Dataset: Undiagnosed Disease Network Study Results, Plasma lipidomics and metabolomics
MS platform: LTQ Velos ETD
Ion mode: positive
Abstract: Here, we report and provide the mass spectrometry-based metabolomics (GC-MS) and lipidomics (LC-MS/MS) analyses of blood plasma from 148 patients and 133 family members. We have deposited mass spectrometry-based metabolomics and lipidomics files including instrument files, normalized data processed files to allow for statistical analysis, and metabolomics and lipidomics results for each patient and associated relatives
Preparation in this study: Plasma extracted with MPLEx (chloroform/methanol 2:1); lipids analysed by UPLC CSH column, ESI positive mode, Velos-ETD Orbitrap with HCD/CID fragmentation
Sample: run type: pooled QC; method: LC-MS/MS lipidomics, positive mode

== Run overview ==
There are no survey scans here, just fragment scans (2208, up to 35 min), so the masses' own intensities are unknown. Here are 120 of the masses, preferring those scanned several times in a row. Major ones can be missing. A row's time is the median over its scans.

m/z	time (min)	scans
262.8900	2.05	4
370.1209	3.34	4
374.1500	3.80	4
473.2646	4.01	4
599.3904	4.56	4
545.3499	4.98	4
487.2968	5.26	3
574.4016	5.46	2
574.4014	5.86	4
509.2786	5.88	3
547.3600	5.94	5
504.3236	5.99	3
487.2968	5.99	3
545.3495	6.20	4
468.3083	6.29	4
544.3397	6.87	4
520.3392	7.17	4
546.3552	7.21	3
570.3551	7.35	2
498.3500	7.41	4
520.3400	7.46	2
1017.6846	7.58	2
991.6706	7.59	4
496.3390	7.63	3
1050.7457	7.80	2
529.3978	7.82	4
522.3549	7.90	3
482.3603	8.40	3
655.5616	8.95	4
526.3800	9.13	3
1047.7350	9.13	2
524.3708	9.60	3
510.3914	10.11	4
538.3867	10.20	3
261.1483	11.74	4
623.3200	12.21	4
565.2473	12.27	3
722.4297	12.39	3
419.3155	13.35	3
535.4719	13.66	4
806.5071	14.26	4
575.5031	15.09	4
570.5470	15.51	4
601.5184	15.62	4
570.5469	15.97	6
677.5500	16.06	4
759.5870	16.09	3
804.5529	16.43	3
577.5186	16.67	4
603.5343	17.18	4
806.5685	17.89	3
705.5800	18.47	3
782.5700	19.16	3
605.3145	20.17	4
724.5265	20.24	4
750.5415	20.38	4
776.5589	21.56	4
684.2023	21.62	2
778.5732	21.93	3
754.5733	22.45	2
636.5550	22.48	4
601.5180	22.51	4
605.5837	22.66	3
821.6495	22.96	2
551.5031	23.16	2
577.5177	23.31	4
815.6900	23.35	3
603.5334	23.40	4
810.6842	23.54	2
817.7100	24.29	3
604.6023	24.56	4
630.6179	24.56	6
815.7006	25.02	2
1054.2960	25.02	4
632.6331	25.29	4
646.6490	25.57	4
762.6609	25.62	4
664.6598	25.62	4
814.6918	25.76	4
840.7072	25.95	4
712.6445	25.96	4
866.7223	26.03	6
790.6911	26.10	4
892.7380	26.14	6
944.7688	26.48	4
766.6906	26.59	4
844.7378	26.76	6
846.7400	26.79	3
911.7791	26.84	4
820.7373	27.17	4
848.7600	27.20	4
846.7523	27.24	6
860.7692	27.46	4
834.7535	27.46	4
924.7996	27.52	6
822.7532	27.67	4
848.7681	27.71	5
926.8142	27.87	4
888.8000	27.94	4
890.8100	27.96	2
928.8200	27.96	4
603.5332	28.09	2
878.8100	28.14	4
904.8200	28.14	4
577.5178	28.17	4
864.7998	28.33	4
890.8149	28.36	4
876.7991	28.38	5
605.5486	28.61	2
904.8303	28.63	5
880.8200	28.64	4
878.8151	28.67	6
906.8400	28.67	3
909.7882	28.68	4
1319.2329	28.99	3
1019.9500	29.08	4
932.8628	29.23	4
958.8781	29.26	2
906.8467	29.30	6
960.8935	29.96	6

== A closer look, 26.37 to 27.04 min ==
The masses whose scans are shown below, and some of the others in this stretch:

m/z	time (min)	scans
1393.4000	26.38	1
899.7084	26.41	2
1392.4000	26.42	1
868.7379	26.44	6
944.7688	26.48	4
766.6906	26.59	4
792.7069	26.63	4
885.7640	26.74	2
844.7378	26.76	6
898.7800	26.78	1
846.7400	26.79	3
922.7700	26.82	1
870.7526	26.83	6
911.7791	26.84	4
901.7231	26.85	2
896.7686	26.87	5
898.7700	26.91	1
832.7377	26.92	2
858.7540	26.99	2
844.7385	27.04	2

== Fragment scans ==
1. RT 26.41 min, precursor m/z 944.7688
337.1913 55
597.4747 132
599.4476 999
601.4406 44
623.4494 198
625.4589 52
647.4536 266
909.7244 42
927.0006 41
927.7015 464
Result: Composition C61H102NO6+; not identified further. A better scan would help confirm this. Estimated probability 0.97.
Annotated peaks: 647.4536: C41H61NO5+• | 599.4476: C41H59O3+ | 597.4747: C38H63NO4+•

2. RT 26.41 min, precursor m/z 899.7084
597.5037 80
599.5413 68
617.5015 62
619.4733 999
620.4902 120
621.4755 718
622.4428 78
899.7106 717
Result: Best ion formula, uncertain: C57H96NaO6+.
Annotated peaks: 899.7106: C57H96NaO6+ (precursor) | 619.4733: C41H63O4+ | 599.5413: C40H71O3+ | 597.5037: C43H65O+

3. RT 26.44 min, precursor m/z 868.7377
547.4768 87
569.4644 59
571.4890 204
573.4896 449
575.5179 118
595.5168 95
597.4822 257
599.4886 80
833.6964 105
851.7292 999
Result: Composition C55H98NO6+; not identified further.

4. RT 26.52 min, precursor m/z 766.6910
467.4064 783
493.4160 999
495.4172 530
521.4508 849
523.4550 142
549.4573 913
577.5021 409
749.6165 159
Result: Composition C47H92NO6+; not identified further. Much of the strong signal is not assigned to this ion.

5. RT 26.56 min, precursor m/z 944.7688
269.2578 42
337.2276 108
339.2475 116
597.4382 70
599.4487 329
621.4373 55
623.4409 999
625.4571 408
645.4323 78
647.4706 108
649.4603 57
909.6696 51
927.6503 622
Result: Best ion formula, uncertain: C61H102NO6+. A better scan would help confirm this. Much of the strong signal is not assigned to this ion.

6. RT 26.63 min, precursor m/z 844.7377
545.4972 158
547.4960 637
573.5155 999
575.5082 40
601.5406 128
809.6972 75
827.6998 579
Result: Composition C53H98NO6+; not identified further. A better scan would help confirm this.

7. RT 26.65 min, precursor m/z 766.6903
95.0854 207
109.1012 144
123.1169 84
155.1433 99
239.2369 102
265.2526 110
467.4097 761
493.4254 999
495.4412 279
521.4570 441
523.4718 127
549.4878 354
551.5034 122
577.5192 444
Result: Level 3: TG 44:1 | C47H88O6 | [M+NH4]+. Sum composition; the individual chains are not resolved.
Annotated peaks: 577.5192: C37H69O4+ (loss of C10H23NO2) | 551.5034: C35H67O4+ | 549.4878: C35H65O4+ | 523.4718: C33H63O4+ | 521.4570: C33H61O4+ | 495.4412: C31H59O4+ | 493.4254: C31H57O4+ | 467.4097: C29H55O4+ | 265.2526: C18H33O+ | 239.2369: C16H31O+ | 155.1433: C10H19O+ | 123.1169: C9H15+ | 109.1012: C8H13+ | 95.0854: C7H11+

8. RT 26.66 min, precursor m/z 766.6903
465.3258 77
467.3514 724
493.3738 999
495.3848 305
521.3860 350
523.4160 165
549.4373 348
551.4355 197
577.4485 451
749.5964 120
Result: Best ion formula, uncertain: C47H92NO6+. A better scan would help confirm this. Much of the strong signal is not assigned to this ion.

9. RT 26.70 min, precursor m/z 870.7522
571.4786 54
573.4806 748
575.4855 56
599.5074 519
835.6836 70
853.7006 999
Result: Composition C55H100NO6+; not identified further.

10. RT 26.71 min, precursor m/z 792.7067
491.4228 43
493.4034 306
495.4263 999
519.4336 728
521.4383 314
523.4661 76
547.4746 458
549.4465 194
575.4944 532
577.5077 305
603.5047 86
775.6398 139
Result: Composition C49H94NO6+; not identified further.

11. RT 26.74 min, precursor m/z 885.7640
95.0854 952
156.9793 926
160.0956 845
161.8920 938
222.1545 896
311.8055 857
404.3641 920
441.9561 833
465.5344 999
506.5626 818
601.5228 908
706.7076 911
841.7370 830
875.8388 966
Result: Best ion formula, uncertain: C55H101N2O6+. Another ion of the same compound would help confirm this.

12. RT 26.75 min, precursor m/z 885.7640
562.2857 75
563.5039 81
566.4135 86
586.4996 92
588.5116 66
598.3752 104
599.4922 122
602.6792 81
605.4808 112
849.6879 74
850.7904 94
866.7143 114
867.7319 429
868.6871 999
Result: Best ion formula, uncertain: C55H101N2O6+. Another ion of the same compound would help confirm this.

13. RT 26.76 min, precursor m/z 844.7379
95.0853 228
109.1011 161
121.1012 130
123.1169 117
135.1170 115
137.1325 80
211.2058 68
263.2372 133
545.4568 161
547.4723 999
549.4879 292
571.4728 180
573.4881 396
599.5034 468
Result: [M+NH4]+ of TG 50:4, C53H94O6 (rule-based lipid annotation).
Annotated peaks: 599.5034: C39H67O4+ | 573.4881: C37H65O4+ | 571.4728: C37H63O4+ | 549.4879: C35H65O4+ | 547.4723: C35H63O4+ | 545.4568: C35H61O4+ | 263.2372: C18H31O+ | 211.2058: C14H27O+ | 137.1325: C10H17+ | 135.1170: C10H15+ | 123.1169: C9H15+ | 121.1012: C9H13+ | 109.1011: C8H13+ | 95.0853: C7H11+

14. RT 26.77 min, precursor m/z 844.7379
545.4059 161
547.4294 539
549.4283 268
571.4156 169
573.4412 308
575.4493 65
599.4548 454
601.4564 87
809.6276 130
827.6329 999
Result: Composition C53H98NO6+; not identified further. A better scan would help confirm this. Much of the strong signal is not assigned to this ion.

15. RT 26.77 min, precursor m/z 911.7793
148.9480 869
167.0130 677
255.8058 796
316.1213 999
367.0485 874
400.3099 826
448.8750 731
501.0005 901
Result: Best ion formula, uncertain: C57H103N2O6+. Another ion of the same compound would help confirm this.

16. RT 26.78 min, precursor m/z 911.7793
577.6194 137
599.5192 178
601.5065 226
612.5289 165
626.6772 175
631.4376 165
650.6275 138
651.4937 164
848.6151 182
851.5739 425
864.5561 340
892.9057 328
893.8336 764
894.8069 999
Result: Composition C57H103N2O6+; not identified further. Another ion of the same compound would help confirm this.

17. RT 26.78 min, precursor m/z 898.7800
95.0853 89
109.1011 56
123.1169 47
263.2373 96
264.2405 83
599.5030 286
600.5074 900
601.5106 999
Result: Best ion formula, uncertain: C57H104NO6+. A better scan would help confirm this.

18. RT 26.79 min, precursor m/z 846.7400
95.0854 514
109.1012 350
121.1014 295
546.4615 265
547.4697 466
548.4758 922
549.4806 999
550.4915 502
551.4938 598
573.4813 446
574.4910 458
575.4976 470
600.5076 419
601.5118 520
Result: Best ion formula, uncertain: C53H98NO6+. The selected precursor is its M+2 isotope peak.

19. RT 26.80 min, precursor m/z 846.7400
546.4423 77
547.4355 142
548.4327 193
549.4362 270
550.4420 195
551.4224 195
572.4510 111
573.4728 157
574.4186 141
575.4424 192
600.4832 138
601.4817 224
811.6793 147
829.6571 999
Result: Best ion formula, uncertain: C53H98NO6+. The selected precursor is its M+2 isotope peak.

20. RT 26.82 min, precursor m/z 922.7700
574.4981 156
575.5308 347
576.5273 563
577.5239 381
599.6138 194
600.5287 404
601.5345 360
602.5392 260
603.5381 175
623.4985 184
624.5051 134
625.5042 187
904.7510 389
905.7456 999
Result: A weak lead: HexCer 49:2;O4, C55H105NO10, [M+H-H2O]+.

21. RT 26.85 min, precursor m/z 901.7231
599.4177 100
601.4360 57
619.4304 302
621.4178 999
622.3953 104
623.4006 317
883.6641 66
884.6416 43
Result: Composition C57H98NaO6+; not identified further. A better scan would help confirm this.

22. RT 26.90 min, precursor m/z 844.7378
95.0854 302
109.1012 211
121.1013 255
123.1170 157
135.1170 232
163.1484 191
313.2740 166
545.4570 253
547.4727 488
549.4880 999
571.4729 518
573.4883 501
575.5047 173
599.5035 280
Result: Level 3: TG 50:4 | C53H94O6 | [M+NH4]+.
Annotated peaks: 599.5035: C39H67O4+ | 575.5047: C37H67O4+ | 573.4883: C37H65O4+ | 571.4729: C37H63O4+ | 549.4880: C35H65O4+ | 547.4727: C35H63O4+ | 545.4570: C35H61O4+ | 313.2740: C19H37O3+ | 163.1484: C12H19+ | 135.1170: C10H15+ | 123.1170: C9H15+ | 121.1013: C9H13+ | 109.1012: C8H13+ | 95.0854: C7H11+

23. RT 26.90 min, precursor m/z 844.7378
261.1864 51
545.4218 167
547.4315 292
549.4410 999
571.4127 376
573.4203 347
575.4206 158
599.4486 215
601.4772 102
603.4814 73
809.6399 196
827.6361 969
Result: Composition C53H98NO6+; not identified further. A better scan would help confirm this. Much of the strong signal is not assigned to this ion.

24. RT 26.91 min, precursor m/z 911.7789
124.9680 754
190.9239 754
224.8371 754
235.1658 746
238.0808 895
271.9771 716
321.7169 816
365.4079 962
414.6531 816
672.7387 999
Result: Best ion formula, uncertain: C57H103N2O6+. Another ion of the same compound would help confirm this.

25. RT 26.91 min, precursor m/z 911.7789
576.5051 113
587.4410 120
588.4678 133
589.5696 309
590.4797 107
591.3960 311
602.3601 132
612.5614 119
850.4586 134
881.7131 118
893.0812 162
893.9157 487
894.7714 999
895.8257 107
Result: Best ion formula, uncertain: C57H103N2O6+. Another ion of the same compound would help confirm this.

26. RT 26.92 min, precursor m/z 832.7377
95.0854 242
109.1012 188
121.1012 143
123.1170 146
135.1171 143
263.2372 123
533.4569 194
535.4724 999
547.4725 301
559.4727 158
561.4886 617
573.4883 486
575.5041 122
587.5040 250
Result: [M+NH4]+ of TG 49:3, C52H94O6 (rule-based lipid annotation). Sum composition; the individual chains are not resolved.
Annotated peaks: 587.5040: C38H67O4+ | 575.5041: C37H67O4+ | 573.4883: C37H65O4+ | 561.4886: C36H65O4+ | 559.4727: C36H63O4+ | 547.4725: C35H63O4+ | 535.4724: C34H63O4+ | 533.4569: C34H61O4+ | 263.2372: C18H31O+ | 135.1171: C10H15+ | 123.1170: C9H15+ | 121.1012: C9H13+ | 109.1012: C8H13+ | 95.0854: C7H11+

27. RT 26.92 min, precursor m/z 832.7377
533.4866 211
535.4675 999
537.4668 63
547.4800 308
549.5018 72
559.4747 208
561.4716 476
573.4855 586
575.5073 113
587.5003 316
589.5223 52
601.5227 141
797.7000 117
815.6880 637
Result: Composition C52H98NO6+; not identified further.

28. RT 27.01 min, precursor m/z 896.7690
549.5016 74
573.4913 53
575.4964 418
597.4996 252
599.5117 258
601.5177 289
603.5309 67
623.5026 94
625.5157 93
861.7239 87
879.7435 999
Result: Composition C57H102NO6+; not identified further. Estimated probability 0.93.
Annotated peaks: 879.7435: C57H99O6+ (loss of NH3) | 623.5026: C41H67O4+ | 601.5177: C39H69O4+ | 549.5016: C39H65O+

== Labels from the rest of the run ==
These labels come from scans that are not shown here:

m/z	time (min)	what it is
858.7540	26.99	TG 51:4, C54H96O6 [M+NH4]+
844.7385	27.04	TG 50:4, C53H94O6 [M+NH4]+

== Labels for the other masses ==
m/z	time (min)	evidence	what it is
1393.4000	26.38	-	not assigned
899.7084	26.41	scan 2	tentatively C57H96NaO6+
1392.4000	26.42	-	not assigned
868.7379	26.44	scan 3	probably C55H98NO6+
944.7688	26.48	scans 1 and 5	probably C61H102NO6+
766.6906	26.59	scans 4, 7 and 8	TG 44:1, C47H88O6 [M+NH4]+
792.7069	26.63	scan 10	probably C49H94NO6+
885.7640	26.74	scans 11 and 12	tentatively C55H101N2O6+
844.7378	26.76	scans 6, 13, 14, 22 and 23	TG 50:4, C53H94O6 [M+NH4]+
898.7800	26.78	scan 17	tentatively C57H104NO6+
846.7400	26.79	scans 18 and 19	perhaps an isotope peak of C53H98NO6+
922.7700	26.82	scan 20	tentatively HexCer 49:2;O4, C55H105NO10 [M+H-H2O]+
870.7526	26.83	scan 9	probably C55H100NO6+
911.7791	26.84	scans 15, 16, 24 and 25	tentatively C57H103N2O6+
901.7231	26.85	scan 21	probably C57H98NaO6+
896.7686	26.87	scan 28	C57H102NO6+
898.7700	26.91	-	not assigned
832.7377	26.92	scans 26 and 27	TG 49:3, C52H94O6 [M+NH4]+